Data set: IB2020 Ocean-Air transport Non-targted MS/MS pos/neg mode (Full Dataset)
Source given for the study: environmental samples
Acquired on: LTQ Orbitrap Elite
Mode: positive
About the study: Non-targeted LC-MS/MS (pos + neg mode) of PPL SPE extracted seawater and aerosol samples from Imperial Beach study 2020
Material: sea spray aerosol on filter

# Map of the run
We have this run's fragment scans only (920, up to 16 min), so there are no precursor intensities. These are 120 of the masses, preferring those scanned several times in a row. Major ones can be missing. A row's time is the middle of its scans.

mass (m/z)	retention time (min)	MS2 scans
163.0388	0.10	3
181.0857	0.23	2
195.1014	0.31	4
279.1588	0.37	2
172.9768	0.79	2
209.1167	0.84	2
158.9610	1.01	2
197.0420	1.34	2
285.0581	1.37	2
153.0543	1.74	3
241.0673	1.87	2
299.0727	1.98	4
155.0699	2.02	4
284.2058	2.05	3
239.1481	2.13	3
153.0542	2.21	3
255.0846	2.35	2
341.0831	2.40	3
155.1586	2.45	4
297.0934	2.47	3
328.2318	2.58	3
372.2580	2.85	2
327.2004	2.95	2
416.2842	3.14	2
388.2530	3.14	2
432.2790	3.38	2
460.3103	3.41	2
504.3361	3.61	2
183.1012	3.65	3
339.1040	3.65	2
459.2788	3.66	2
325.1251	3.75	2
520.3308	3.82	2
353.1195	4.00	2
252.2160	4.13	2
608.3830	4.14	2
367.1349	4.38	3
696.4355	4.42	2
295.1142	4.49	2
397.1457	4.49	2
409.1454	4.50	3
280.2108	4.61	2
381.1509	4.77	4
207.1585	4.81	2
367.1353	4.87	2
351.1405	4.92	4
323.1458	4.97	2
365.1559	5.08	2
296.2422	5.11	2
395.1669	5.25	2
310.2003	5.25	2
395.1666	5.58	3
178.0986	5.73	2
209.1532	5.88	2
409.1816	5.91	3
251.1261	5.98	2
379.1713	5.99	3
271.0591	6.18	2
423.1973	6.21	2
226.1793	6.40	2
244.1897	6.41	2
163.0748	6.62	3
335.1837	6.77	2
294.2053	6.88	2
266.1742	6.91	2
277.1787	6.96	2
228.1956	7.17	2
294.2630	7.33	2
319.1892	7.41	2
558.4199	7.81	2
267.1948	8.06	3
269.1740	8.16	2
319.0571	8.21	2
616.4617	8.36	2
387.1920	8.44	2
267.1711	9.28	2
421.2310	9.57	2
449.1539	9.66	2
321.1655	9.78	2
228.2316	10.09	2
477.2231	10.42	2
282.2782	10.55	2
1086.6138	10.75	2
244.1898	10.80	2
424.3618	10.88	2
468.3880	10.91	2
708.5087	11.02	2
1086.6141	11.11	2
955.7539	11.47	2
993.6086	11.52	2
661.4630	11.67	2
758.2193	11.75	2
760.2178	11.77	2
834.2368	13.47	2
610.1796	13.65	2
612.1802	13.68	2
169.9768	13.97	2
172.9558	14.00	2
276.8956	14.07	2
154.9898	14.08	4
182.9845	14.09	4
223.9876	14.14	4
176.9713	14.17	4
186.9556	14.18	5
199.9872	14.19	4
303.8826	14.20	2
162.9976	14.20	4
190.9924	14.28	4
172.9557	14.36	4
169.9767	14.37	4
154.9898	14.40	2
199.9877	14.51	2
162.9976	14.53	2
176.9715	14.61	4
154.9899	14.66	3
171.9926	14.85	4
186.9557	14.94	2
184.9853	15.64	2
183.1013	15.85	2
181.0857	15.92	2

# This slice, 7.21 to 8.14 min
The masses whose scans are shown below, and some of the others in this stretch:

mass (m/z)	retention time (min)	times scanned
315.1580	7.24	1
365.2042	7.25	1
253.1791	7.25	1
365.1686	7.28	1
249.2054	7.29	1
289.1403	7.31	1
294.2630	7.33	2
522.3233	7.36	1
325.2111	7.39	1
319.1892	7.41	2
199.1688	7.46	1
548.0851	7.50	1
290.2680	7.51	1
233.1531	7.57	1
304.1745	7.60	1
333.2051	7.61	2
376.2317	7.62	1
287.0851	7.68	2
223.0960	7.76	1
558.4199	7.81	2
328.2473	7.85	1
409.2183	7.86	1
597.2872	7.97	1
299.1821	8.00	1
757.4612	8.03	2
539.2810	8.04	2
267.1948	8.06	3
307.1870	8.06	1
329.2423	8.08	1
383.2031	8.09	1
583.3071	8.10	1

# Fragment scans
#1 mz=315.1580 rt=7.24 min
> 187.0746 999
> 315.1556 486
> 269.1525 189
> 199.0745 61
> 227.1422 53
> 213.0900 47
The ion is C19H23O4+.
Assigned peaks:
187.0746 C12H11O2+ (loss of C7H12O2)
199.0745 C13H11O2+ (loss of C6H12O2)
213.0900 C14H13O2+ (loss of C5H10O2)
227.1422 C16H19O+ (loss of C3H4O3)
269.1525 C18H21O2+ (loss of CH2O2)
315.1556 precursor

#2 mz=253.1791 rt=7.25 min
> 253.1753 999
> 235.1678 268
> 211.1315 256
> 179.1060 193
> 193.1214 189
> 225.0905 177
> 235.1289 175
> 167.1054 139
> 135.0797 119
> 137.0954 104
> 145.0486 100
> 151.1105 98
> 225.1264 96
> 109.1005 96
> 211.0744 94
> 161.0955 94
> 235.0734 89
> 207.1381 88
Losses from the precursor: H2O to 235.1678, C3H6 to 211.1315, C2H6O to 207.1381. Tentative formulas, best first: C15H25O3+ 0.90. Assuming C15H25O3+: fragments: 235.1678 C15H23O2+, 211.1315 C12H19O3+, 193.1214 C12H17O2+, 179.1060 C11H15O2+, 167.1054 C10H15O2+, 151.1105 C10H15O+, 137.0954 C9H13O+, 135.0797 C9H11O+, 109.1005 C8H13+.

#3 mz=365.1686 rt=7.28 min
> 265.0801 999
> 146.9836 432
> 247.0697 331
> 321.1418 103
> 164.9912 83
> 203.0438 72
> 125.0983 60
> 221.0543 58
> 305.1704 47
Tentative formulas, best first: C14H31NaO7P+ 0.40.

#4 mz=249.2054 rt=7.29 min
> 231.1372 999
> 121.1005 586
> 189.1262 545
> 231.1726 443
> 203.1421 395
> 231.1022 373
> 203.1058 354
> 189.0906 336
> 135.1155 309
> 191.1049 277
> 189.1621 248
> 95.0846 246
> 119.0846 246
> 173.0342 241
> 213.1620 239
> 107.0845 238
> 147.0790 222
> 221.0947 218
Ion formula probably C13H29O4+. The call may need more than this one scan.

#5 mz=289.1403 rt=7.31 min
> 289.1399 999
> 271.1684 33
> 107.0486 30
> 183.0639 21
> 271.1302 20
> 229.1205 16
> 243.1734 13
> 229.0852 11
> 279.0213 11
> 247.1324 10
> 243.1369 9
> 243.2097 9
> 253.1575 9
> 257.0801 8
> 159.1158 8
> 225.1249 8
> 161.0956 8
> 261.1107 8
Likely formula C15H22O4 ([M+Na]+, ion C15H22NaO4+). A better scan would help confirm this.
Assigned peaks:
107.0486 C7H7O+ (loss of C8H15NaO3)
159.1158 C12H15+ (loss of C3H7NaO4)
161.0956 C11H13O+ (loss of C4H9NaO3)
183.0639 C9H11O4+ (loss of C6H11Na)
225.1249 C14H18NaO+ (loss of CH2O2 + H2O)
229.1205 C15H17O2+
247.1324 C15H19O3+
289.1399 precursor

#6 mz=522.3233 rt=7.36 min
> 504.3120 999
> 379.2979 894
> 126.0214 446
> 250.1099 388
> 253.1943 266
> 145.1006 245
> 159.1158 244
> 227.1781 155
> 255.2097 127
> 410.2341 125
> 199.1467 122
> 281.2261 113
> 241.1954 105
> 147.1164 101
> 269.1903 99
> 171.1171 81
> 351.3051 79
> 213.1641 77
Level 3: related to the [M+H-2H2O]+ ion of Taurocholic acid, CC(CCC(=O)NCCS(=O)(=O)O)C1CCC2C3C(O)CC4CC(O)CCC4(C)C3CC(O)C12C, with +C3H6 (+42.0470 Da). Ion formula C29H48NO5S+. The link is tentative.
Assigned peaks:
126.0214 C2H8NO3S+
145.1006 C11H13+
147.1164 C11H15+
159.1158 C12H15+
199.1467 C15H19+
227.1781 C17H23+
250.1099 C10H20NO4S+
253.1943 C19H25+
255.2097 C19H27+
379.2979 C27H39O+
504.3120 C29H46NO4S+ (loss of H2O)

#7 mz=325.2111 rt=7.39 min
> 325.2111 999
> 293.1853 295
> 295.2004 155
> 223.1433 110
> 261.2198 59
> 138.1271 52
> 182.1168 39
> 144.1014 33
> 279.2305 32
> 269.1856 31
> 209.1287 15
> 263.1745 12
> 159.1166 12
Likely formula C17H28N2O4 ([M+H]+, ion C17H29N2O4+).
Assigned peaks:
138.1271 C9H16N+ (loss of C8H13NO4)
144.1014 C7H14NO2+ (loss of C10H15NO2)
159.1166 C12H15+ (loss of C5H14N2O4)
182.1168 C10H16NO2+ (loss of C7H13NO2)
223.1433 C12H19N2O2+ (loss of C5H10O2)
263.1745 C15H23N2O2+ (loss of C2H6O2)
269.1856 C14H25N2O3+ (loss of C3H4O)
293.1853 C16H25N2O3+ (loss of CH4O)
295.2004 C16H27N2O3+ (loss of CH2O)
325.2111 precursor

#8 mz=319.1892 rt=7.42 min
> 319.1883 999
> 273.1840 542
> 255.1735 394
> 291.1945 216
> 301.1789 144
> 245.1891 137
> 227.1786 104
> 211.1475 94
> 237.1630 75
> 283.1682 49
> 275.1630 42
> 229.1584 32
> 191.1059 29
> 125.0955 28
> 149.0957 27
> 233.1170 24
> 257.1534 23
The ion is C19H27O4+.
Assigned peaks:
125.0955 C8H13O+ (loss of C11H14O3)
149.0957 C10H13O+ (loss of C9H14O3)
191.1059 C12H15O2+ (loss of C7H12O2)
211.1475 C16H19+ (loss of C3H8O4)
227.1786 C17H23+ (loss of C2H4O4)
229.1584 C16H21O+ (loss of C3H6O3)
233.1170 C14H17O3+ (loss of C5H10O)
237.1630 C18H21+
245.1891 C17H25O+ (loss of C2H2O3)
255.1735 C18H23O+ (loss of CH2O2 + H2O)
257.1534 C17H21O2+ (loss of C2H6O2)
273.1840 C18H25O2+ (loss of CH2O2)
275.1630 C17H23O3+ (loss of C2H4O)
283.1682 C19H23O2+ (loss of 2 H2O)
291.1945 C18H27O3+ (loss of CO)
301.1789 C19H25O3+ (loss of H2O)
319.1883 precursor

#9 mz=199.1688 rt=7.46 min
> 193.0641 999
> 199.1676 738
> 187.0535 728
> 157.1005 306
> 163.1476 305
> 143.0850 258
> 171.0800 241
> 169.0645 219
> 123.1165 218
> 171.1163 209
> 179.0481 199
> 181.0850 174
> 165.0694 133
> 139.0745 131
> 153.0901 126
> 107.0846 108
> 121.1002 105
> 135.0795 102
Ion formula probably C12H23O2+. Another ion of the same compound would help confirm this.

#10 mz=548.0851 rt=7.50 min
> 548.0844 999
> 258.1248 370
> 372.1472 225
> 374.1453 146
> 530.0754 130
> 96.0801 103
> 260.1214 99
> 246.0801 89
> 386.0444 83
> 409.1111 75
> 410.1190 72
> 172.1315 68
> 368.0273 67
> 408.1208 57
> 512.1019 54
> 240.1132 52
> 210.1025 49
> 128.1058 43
Small ions: 96.0801 C6H10N+.

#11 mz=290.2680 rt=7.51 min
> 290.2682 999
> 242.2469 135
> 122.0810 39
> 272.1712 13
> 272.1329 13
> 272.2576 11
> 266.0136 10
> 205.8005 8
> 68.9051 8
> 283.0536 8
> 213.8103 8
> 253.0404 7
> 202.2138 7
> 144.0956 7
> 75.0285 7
Ion formula probably C16H36NO3+.
Assigned peaks:
122.0810 C4H12NO3+ (loss of C12H24)
242.2469 C15H32NO+ (loss of CH4O2)
272.2576 C16H34NO2+ (loss of H2O)
290.2682 precursor

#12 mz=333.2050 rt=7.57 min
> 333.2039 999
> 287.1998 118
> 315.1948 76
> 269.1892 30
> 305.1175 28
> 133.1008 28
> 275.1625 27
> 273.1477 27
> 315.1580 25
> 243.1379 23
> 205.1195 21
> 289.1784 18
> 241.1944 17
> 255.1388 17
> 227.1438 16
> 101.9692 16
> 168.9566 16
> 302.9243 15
Likely formula C20H28O4 ([M+H]+, ion C20H29O4+).
Assigned peaks:
133.1008 C10H13+
241.1944 C18H25+ (loss of C2H4O4)
269.1892 C19H25O+ (loss of CH2O2 + H2O)
273.1477 C17H21O3+ (loss of C3H8O)
275.1625 C17H23O3+ (loss of C3H6O)
287.1998 C19H27O2+ (loss of CH2O2)
289.1784 C18H25O3+ (loss of C2H4O)
315.1948 C20H27O3+ (loss of H2O)
333.2039 precursor
Chance of each structure for C20H28O4 [M+H]+:
Marrubiin, CC1CC2OC(=O)C3(C)CCCC(C)(C23)C1(O)CCc1ccoc1 (35%)
not listed (65%)

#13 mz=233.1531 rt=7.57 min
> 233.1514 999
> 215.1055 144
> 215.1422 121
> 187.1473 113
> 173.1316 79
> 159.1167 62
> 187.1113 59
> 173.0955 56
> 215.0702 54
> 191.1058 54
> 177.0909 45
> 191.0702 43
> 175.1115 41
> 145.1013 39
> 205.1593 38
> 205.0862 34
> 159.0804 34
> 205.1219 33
The ion is C15H21O2+.
Assigned peaks:
145.1013 C11H13+ (loss of C4H8O2)
159.0804 C11H11O+ (loss of C4H10O)
159.1167 C12H15+ (loss of C3H6O2)
173.0955 C12H13O+ (loss of C3H8O)
173.1316 C13H17+ (loss of C2H4O2)
175.1115 C12H15O+ (loss of C3H6O)
177.0909 C11H13O2+ (loss of C4H8)
187.1113 C13H15O+ (loss of C2H6O)
187.1473 C14H19+ (loss of CH2O2)
191.1058 C12H15O2+ (loss of C3H6)
205.1219 C13H17O2+ (loss of C2H4)
215.1422 C15H19O+ (loss of H2O)
233.1514 precursor

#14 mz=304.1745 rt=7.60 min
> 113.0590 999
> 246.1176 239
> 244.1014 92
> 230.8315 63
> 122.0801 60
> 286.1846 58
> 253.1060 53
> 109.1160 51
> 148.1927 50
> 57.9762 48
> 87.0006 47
Ion formula probably C14H26NO6+.
Assigned peaks:
113.0590 C6H9O2+ (loss of C8H17NO4)
122.0801 C4H12NO3+ (loss of C10H14O3)

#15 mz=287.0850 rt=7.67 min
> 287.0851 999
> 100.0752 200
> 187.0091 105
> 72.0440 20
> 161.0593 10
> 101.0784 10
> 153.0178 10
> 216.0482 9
Small ions: 100.0752 C5H10NO+, 72.0440 C3H6NO+.

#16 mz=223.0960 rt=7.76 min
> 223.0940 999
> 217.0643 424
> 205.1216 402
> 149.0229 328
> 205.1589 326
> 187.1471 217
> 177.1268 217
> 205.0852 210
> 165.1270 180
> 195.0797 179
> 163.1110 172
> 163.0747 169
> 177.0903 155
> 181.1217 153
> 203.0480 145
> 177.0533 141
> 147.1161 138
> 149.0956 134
Likely formula C12H14O4 ([M+H]+, ion C12H15O4+).

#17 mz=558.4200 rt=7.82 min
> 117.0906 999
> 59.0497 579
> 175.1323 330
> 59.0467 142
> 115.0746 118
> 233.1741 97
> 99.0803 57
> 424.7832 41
Tentatively PPG (9), CC(O)COC(C)COC(C)COC(C)COC(C)COC(C)COC(C)COC(C)COC(C)CO (C27H56O10, [M+NH4]+). Likely class: Organooxygen compounds.
Assigned peaks:
59.0497 C3H7O+
99.0803 C6H11O+
115.0746 C6H11O2+
117.0906 C6H13O2+
175.1323 C9H19O3+
233.1741 C12H25O4+
Chance of each structure for C27H56O10 [M+NH4]+:
PPG (9), CC(O)COC(C)COC(C)COC(C)COC(C)COC(C)COC(C)COC(C)COC(C)CO (69%)
not listed (31%)

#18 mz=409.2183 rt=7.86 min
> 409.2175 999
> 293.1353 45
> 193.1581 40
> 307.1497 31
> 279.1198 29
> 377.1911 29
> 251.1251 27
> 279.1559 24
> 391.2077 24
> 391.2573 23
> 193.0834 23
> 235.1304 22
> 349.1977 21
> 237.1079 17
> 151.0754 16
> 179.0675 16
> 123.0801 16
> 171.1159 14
Ion formula probably C20H34NaO7+.
Assigned peaks:
123.0801 C8H11O+
151.0754 C9H11O2+
171.1159 C13H15+
179.0675 C8H12NaO3+
193.0834 C9H14NaO3+
193.1581 C13H21O+
237.1079 C11H18NaO4+ (loss of C9H16O3)
251.1251 C12H20NaO4+ (loss of C8H14O3)
279.1198 C13H20NaO5+ (loss of C7H14O2)
279.1559 C14H24NaO4+ (loss of C6H10O3)
293.1353 C14H22NaO5+ (loss of C6H12O2)
307.1497 C15H24NaO5+ (loss of C5H10O2)
349.1977 C18H30NaO5+ (loss of C2H4O2)
377.1911 C19H30NaO6+ (loss of CH4O)
391.2077 C20H32NaO6+ (loss of H2O)
409.2175 precursor

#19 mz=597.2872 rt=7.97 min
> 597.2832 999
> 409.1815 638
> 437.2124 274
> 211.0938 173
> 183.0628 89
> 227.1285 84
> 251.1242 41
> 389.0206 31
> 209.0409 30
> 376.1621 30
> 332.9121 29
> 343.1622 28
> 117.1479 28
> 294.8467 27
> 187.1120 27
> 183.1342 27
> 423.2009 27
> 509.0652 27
Ion formula probably C28H46NaO12+.
Assigned peaks:
183.0628 C7H12NaO4+
183.1342 C9H20NaO2+
209.0409 C8H10NaO5+
211.0938 C9H16NaO4+
251.1242 C12H20NaO4+
409.1815 C19H30NaO8+ (loss of C9H16O4)
437.2124 C21H34NaO8+ (loss of C7H12O4)
597.2832 precursor

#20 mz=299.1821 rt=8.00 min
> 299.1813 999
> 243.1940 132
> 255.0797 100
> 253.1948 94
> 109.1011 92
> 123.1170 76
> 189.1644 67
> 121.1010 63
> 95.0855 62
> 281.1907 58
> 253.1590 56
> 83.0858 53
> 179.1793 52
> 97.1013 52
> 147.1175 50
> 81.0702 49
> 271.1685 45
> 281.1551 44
Small ions: 121.1010 C9H13+, 109.1011 C8H13+, 95.0855 C7H11+.

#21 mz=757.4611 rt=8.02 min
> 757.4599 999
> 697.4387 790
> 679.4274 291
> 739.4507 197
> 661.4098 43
Likely formula C42H64N2O10 ([M+H]+, ion C42H65N2O10+).
Assigned peaks:
679.4274 C40H59N2O7+ (loss of C2H6O3)
697.4387 C40H61N2O8+ (loss of C2H4O2)
739.4507 C42H63N2O9+ (loss of H2O)
757.4599 precursor
Chance of each structure for C42H64N2O10 [M+H]+:
CNCCNCC1(O)C2OC(=O)C=C2C2C(CC3(O)C2(C)CCC2C3(O)CC3CC(C(C)C4CCCC4)CCC4C(O)CCC2(C=O)C34OC(C)=O)C1O (in silico) (5%)
CNCCNCC1(O)C2OC(=O)C=C2C2C(CC3(OC(C)=O)C2(C)CCC2C3(O)CC3CC(C(C)C4CCCC4)CCC4C(O)CCC2(C=O)C34O)C1O (in silico) (3%)
CNCCNCC1(O)C2OC(=O)C=C2C2C(CC3(O)C2(C)CCC2C3(O)CC3CC(C(C)C4CCCC4)CCC4C(OC(C)=O)CCC2(C=O)C34O)C1O (in silico) (3%)
not listed (89%)

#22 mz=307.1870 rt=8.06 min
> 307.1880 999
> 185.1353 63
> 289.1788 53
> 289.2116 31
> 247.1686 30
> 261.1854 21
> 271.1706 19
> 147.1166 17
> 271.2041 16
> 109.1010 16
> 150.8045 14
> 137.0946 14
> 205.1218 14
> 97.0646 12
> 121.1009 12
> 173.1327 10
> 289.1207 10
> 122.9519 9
The ion is C16H28NaO4+. A better scan would help confirm this.

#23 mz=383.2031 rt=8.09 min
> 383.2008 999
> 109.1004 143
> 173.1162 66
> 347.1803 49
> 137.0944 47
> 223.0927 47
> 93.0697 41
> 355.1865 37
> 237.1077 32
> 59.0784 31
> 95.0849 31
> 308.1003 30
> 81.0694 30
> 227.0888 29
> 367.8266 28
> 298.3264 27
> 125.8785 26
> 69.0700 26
Likely formula C18H32O7 ([M+Na]+, ion C18H32NaO7+). A better scan would help confirm this.
Assigned peaks:
69.0700 C5H9+
81.0694 C6H9+
93.0697 C7H9+
95.0849 C7H11+
109.1004 C8H13+
173.1162 C9H17O3+
223.0927 C10H16NaO4+ (loss of C8H16O3)
227.0888 C9H16NaO5+ (loss of C9H16O2)
237.1077 C11H18NaO4+ (loss of C7H14O3)
383.2008 precursor

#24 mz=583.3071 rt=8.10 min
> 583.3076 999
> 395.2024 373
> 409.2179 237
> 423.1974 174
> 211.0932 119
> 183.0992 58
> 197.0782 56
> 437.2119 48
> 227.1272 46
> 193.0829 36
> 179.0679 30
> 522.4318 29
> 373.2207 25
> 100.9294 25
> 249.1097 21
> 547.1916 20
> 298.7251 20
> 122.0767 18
Ion formula probably C28H48NaO11+.
Assigned peaks:
179.0679 C8H12NaO3+
183.0992 C8H16NaO3+
193.0829 C9H14NaO3+
197.0782 C8H14NaO4+
211.0932 C9H16NaO4+
227.1272 C12H19O4+
373.2207 C19H33O7+
395.2024 C19H32NaO7+ (loss of C9H16O4)
409.2179 C20H34NaO7+ (loss of C8H14O4)
423.1974 C20H32NaO8+ (loss of C8H16O3)
437.2119 C21H34NaO8+ (loss of C7H14O3)
583.3076 precursor

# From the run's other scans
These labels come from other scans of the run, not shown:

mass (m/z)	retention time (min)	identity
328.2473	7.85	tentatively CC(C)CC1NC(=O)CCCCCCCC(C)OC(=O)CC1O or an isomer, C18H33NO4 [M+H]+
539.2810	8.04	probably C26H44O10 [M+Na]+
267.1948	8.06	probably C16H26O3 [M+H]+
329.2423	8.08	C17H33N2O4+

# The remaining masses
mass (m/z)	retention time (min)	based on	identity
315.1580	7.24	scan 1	C19H23O4+
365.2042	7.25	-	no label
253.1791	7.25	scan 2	no label
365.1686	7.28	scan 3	no label
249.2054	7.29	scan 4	tentatively C13H29O4+
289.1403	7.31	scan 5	probably C15H22O4 [M+Na]+
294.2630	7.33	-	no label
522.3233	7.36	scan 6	C29H48NO5S+
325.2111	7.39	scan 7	probably C17H28N2O4 [M+H]+
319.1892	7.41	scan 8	C19H27O4+
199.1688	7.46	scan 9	tentatively C12H23O2+
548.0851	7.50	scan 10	no label
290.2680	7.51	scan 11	tentatively C16H36NO3+
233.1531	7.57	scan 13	C15H21O2+
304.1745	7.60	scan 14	tentatively C14H26NO6+
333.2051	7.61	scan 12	probably C20H28O4 [M+H]+
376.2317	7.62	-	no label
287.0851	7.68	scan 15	no label
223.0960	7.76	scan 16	probably C12H14O4 [M+H]+
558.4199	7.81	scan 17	tentatively PPG (9), C27H56O10 [M+NH4]+, usually a lab contaminant
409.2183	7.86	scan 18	tentatively C20H34NaO7+
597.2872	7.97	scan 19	tentatively C28H46NaO12+
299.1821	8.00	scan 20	no label
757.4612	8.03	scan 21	probably C42H64N2O10 [M+H]+
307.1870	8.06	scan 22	probably C16H28NaO4+
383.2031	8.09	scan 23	probably C18H32O7 [M+Na]+
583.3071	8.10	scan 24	tentatively C28H48NaO11+